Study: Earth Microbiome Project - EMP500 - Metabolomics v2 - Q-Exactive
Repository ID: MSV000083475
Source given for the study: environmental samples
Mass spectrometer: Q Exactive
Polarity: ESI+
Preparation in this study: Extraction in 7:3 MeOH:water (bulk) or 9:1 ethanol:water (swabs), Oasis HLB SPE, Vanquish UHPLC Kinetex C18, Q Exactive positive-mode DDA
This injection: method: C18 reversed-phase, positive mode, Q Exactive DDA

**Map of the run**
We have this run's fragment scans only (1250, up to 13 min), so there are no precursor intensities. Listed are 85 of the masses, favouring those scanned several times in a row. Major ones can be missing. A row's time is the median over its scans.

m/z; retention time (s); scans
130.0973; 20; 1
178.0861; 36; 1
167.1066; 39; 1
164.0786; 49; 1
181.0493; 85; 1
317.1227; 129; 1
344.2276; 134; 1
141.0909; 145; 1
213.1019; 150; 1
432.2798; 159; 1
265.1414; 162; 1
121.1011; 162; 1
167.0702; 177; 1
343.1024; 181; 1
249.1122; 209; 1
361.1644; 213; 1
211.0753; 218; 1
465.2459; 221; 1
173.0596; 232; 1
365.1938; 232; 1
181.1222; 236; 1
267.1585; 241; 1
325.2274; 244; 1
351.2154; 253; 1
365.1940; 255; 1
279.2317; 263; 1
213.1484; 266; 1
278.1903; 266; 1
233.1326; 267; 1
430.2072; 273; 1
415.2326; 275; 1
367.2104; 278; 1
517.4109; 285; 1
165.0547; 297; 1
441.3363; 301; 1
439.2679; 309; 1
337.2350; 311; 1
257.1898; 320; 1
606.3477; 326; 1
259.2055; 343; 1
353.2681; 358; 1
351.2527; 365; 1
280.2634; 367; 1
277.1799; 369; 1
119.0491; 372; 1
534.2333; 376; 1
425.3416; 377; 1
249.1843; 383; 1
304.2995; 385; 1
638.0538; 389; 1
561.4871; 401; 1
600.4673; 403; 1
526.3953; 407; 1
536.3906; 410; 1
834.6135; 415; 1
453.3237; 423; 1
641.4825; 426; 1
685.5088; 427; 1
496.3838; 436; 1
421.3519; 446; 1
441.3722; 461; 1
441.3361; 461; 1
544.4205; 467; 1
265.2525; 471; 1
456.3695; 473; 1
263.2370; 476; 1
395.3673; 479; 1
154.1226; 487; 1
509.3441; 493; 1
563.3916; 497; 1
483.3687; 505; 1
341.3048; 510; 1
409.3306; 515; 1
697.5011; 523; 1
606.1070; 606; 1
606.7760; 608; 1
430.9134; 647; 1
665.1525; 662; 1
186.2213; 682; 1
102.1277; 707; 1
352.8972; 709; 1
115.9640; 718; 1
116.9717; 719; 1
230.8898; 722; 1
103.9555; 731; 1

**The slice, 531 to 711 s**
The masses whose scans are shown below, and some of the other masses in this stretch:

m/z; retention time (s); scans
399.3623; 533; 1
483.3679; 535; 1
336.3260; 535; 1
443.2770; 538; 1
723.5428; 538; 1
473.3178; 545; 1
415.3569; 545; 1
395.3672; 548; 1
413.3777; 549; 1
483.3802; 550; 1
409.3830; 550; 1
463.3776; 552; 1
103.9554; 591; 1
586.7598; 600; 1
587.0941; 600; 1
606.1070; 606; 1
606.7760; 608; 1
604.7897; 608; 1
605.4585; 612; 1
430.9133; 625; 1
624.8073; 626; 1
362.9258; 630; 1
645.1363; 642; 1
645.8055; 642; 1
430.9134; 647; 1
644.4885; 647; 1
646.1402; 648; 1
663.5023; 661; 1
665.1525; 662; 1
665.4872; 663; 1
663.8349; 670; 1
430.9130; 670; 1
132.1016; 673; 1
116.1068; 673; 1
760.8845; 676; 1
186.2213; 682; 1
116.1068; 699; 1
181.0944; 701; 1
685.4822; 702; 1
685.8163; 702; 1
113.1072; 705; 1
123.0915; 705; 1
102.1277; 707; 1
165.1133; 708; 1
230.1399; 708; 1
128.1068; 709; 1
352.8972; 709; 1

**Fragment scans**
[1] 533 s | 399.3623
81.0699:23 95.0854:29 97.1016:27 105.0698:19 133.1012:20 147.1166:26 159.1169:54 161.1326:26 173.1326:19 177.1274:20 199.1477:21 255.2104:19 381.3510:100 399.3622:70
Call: Composition C28H47O+; not identified further. Class: Steroids and steroid derivatives.
Ranked candidates: 18% ergosta-5,7-dien-3betabeta-ol, CC(C)C(C)CCC(C)C1CCC2C3=CC=C4CC(O)CCC4(C)C3CCC21C as [M+H]+; 8% CC(C)C(C)CCC(C)C1CCC2C3CC(O)C4(O)CC(O)CCC4(C)C3CCC12C as [M+H-2H2O]+; 4% CC(C)C(C)CCC(C)C1CCC2C3C(O)C(O)C4CC(O)CCC4(C)C3CCC12C as [M+H-2H2O]+ (in silico); 3% 6-oxocampestanol, CC(C)C(C)CCC(C)C1CCC2C3CC(=O)C4CC(O)CCC4(C)C3CCC12C as [M+H-H2O]+; 67% none of these
Assigned peaks: 399.3622: C28H47O+ (precursor); 381.3510: C28H45+; 255.2104: C19H27+; 199.1477: C15H19+; 177.1274: C12H17O+; 173.1326: C13H17+; 161.1326: C12H17+; 159.1169: C12H15+; 147.1166: C11H15+; 133.1012: C10H13+; 105.0698: C8H9+; 97.1016: C7H13+; 95.0854: C7H11+; 81.0699: C6H9+

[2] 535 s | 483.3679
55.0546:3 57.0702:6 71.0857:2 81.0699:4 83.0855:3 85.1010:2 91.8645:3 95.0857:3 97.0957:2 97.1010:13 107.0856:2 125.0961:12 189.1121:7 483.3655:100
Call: Tentative composition C28H51O6+. This ion alone may not settle the call.
Assigned peaks: 483.3655: C28H51O6+ (precursor); 189.1121: C9H17O4+; 125.0961: C8H13O+; 107.0856: C8H11+; 97.1010: C7H13+; 95.0857: C7H11+; 85.1010: C6H13+; 83.0855: C6H11+; 81.0699: C6H9+; 71.0857: C5H11+; 57.0702: C4H9+; 55.0546: C4H7+

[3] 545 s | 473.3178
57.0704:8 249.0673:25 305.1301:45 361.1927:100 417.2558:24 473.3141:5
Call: C29H46O3P+; most likely C29H45O3P as [M+H]+. No structure assigned.
Ranked candidates for C29H45O3P [M+H]+: 25% CC(C)(C)c1ccc(OP(C)(=O)Oc2ccc(C(C)(C)C)cc2C(C)(C)C)c(C(C)(C)C)c1; 14% bis(2,4-ditert-butylphenyl) methyl phosphite, COP(Oc1ccc(C(C)(C)C)cc1C(C)(C)C)Oc1ccc(C(C)(C)C)cc1C(C)(C)C; 11% Cc1cc(C(C)(C)C)c(OP(O)Oc2ccc(C(C)(C)C)cc2C(C)(C)C)c(C(C)(C)C)c1; 50% none of these
Assigned peaks: 473.3141: C29H46O3P+ (precursor); 417.2558: C25H38O3P+; 361.1927: C21H30O3P+; 305.1301: C17H22O3P+; 249.0673: C13H14O3P+; 57.0704: C4H9+

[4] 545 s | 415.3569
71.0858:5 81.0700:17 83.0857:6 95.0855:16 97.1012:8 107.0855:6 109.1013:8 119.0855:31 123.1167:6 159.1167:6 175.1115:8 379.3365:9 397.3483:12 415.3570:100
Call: C28H47O2+; most likely C28H46O2 as [M+H]+. No structure assigned.
Ranked candidates for C28H46O2 [M+H]+: 12% 7-Ketocampesterol, CC(C)C(C)CCC(C)C1CCC2C3C(=O)C=C4CC(O)CCC4(C)C3CCC12C; 10% CC(C)C(C)CCC(C)C1CCC2C3C(C=O)=C4CC(O)CCC4(C)C3CCC12C; 4% 5a-Campestan-3,6-dion, CC(C)C(C)CCC(C)C1CCC2C3CC(=O)C4CC(=O)CCC4(C)C3CCC12C; 4% CCC(CCCC1CCC2C3C(=O)C=C4CC(O)CCC4(C)C3CCC12C)C(C)C; 3% CC(CCCC(C)(C)C)C1CCC2C3C(=O)C=C4CC(O)CCC4(C)C3CCC12C; 67% none of these
Assigned peaks: 415.3570: C28H47O2+ (precursor); 379.3365: C28H43+; 175.1115: C12H15O+; 159.1167: C12H15+; 123.1167: C9H15+; 119.0855: C9H11+; 109.1013: C8H13+; 107.0855: C8H11+; 97.1012: C7H13+; 95.0855: C7H11+; 83.0857: C6H11+; 81.0700: C6H9+; 71.0858: C5H11+

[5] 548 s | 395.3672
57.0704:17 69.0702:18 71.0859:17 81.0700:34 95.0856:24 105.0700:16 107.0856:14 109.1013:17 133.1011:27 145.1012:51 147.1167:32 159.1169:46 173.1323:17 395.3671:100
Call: Composition C29H47+; not identified further.
Assigned peaks: 395.3671: C29H47+ (precursor); 173.1323: C13H17+; 159.1169: C12H15+; 147.1167: C11H15+; 145.1012: C11H13+; 133.1011: C10H13+; 109.1013: C8H13+; 107.0856: C8H11+; 105.0700: C8H9+; 95.0856: C7H11+; 81.0700: C6H9+; 71.0859: C5H11+; 69.0702: C5H9+; 57.0704: C4H9+

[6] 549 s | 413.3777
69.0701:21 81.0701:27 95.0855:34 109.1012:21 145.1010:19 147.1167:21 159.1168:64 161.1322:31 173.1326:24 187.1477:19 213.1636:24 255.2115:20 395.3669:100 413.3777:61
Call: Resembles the [M+H-H2O]+ spectrum of 7alpha-Hydroxycholesterol (CC(C)CCCC(C)C1CCC2C3C(O)C=C4CC(O)CCC4(C)C3CCC12C, m/z 385.3465); the precursor differs by +C2H4. That gives C29H49O+.
Assigned peaks: 413.3777: C29H49O+ (precursor); 395.3669: C29H47+; 255.2115: C19H27+; 213.1636: C16H21+; 187.1477: C14H19+; 173.1326: C13H17+; 161.1322: C12H17+; 159.1168: C12H15+; 147.1167: C11H15+; 145.1010: C11H13+; 109.1012: C8H13+; 95.0855: C7H11+; 81.0701: C6H9+; 69.0701: C5H9+

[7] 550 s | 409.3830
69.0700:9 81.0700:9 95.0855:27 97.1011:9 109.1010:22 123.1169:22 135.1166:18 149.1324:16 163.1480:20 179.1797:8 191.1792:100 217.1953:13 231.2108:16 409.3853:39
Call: Composition C30H49+; not identified further.
Assigned peaks: 409.3853: C30H49+ (precursor); 231.2108: C17H27+; 217.1953: C16H25+; 191.1792: C14H23+; 179.1797: C13H23+; 163.1480: C12H19+; 149.1324: C11H17+; 135.1166: C10H15+; 123.1169: C9H15+; 109.1010: C8H13+; 97.1011: C7H13+; 95.0855: C7H11+; 81.0700: C6H9+; 69.0700: C5H9+

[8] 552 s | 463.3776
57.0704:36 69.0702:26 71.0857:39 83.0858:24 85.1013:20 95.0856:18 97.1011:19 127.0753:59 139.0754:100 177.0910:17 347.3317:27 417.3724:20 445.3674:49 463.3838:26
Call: Composition C29H51O4+; not identified further.
Assigned peaks: 445.3674: C29H49O3+; 417.3724: C28H49O2+; 347.3317: C24H43O+; 177.0910: C11H13O2+; 139.0754: C8H11O2+; 127.0753: C7H11O2+; 97.1011: C7H13+; 95.0856: C7H11+; 85.1013: C6H13+; 83.0858: C6H11+; 71.0857: C5H11+; 69.0702: C5H9+; 57.0704: C4H9+

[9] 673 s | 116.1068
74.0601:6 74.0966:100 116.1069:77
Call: Composition C6H14NO+; not identified further.
Assigned peaks: 116.1069: C6H14NO+ (precursor); 74.0966: C4H12N+; 74.0601: C3H8NO+

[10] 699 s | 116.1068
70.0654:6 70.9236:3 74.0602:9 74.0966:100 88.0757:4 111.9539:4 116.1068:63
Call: Composition C6H14NO+; not identified further.
Assigned peaks: 116.1068: C6H14NO+ (precursor); 88.0757: C4H10NO+; 74.0966: C4H12N+; 74.0602: C3H8NO+; 70.0654: C4H8N+

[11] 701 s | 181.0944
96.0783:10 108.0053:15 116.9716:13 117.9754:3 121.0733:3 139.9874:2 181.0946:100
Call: C7H14N2NaO2+; most likely C7H14N2O2 as [M+Na]+. No structure assigned.
Ranked candidates for C7H14N2O2 [M+Na]+: 28% N-(diethylcarbamoyl)acetamide, CCN(CC)C(=O)NC(C)=O; 72% none of these
Assigned peaks: 181.0946: C7H14N2NaO2+ (precursor); 121.0733: C5H10N2Na+; 108.0053: C3H3NNaO2+; 96.0783: C4H11NNa+

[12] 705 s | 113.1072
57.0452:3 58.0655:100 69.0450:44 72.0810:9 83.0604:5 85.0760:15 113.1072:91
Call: C6H13N2+; most likely C6H12N2 as [M+H]+. No structure assigned. Class: Organonitrogen compounds.
Ranked candidates for C6H13N2 [M]+: 15% cyanomethyl-ethyl-dimethylazanium, CC[N+](C)(C)CC#N; 85% none of these
Assigned peaks: 113.1072: C6H13N2+ (precursor); 85.0760: C4H9N2+; 83.0604: C4H7N2+; 72.0810: C4H10N+; 69.0450: C3H5N2+; 58.0655: C3H8N+

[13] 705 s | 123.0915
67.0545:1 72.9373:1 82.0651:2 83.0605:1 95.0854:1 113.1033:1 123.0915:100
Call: Composition C7H11N2+; not identified further.
Assigned peaks: 123.0915: C7H11N2+ (precursor); 83.0605: C4H7N2+; 82.0651: C5H8N+; 67.0545: C5H7+

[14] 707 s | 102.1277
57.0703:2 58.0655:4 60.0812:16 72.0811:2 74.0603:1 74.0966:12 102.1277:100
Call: Composition C6H16N+; not identified further.
Assigned peaks: 102.1277: C6H16N+ (precursor); 74.0966: C4H12N+; 72.0811: C4H10N+; 60.0812: C3H10N+; 58.0655: C3H8N+; 57.0703: C4H9+

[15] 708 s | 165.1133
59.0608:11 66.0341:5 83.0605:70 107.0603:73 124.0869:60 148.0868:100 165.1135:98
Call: Composition C8H13N4+; not identified further.
Assigned peaks: 165.1135: C8H13N4+ (precursor); 148.0868: C8H10N3+; 124.0869: C6H10N3+; 107.0603: C6H7N2+; 83.0605: C4H7N2+; 66.0341: C4H4N+; 59.0608: C2H7N2+

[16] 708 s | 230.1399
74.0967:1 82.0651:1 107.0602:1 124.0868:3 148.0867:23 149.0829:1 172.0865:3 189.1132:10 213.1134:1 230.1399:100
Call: Composition C12H16N5+; not identified further.
Assigned peaks: 230.1399: C12H16N5+ (precursor); 213.1134: C12H13N4+; 189.1132: C10H13N4+; 172.0865: C10H10N3+; 148.0867: C8H10N3+; 124.0868: C6H10N3+; 107.0602: C6H7N2+; 82.0651: C5H8N+

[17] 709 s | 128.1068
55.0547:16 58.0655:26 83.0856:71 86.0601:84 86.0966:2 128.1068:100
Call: Composition C7H14NO+; not identified further.
Assigned peaks: 128.1068: C7H14NO+ (precursor); 86.0601: C4H8NO+; 83.0856: C6H11+; 58.0655: C3H8N+; 55.0547: C4H7+

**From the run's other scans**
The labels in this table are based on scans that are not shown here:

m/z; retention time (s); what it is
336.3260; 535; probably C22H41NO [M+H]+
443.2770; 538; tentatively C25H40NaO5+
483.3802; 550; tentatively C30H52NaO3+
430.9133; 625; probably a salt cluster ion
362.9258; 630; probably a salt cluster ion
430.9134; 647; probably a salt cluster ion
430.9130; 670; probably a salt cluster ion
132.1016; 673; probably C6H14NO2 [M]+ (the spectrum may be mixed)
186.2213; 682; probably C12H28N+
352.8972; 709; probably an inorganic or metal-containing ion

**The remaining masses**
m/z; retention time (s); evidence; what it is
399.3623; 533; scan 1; C28H47O+
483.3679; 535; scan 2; tentatively C28H51O6+
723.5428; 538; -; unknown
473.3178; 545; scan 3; probably C29H45O3P [M+H]+
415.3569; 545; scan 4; probably C28H46O2 [M+H]+
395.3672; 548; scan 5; C29H47+
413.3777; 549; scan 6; C29H49O+
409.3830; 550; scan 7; C30H49+
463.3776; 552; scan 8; C29H51O4+
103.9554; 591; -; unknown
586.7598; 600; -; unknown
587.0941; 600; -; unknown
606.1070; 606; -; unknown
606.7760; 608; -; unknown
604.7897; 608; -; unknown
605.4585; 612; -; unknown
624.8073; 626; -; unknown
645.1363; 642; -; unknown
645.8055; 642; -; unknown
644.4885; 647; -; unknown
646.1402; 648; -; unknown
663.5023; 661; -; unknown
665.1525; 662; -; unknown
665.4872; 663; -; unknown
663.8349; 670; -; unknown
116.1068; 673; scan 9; C6H14NO+
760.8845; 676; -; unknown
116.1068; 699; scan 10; C6H14NO+
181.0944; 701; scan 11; probably C7H14N2O2 [M+Na]+
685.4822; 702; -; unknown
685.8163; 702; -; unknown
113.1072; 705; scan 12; probably C6H12N2 [M+H]+
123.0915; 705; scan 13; C7H11N2+
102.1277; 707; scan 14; C6H16N+
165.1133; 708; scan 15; C8H13N4+
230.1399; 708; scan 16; C12H16N5+
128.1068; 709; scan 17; C7H14NO+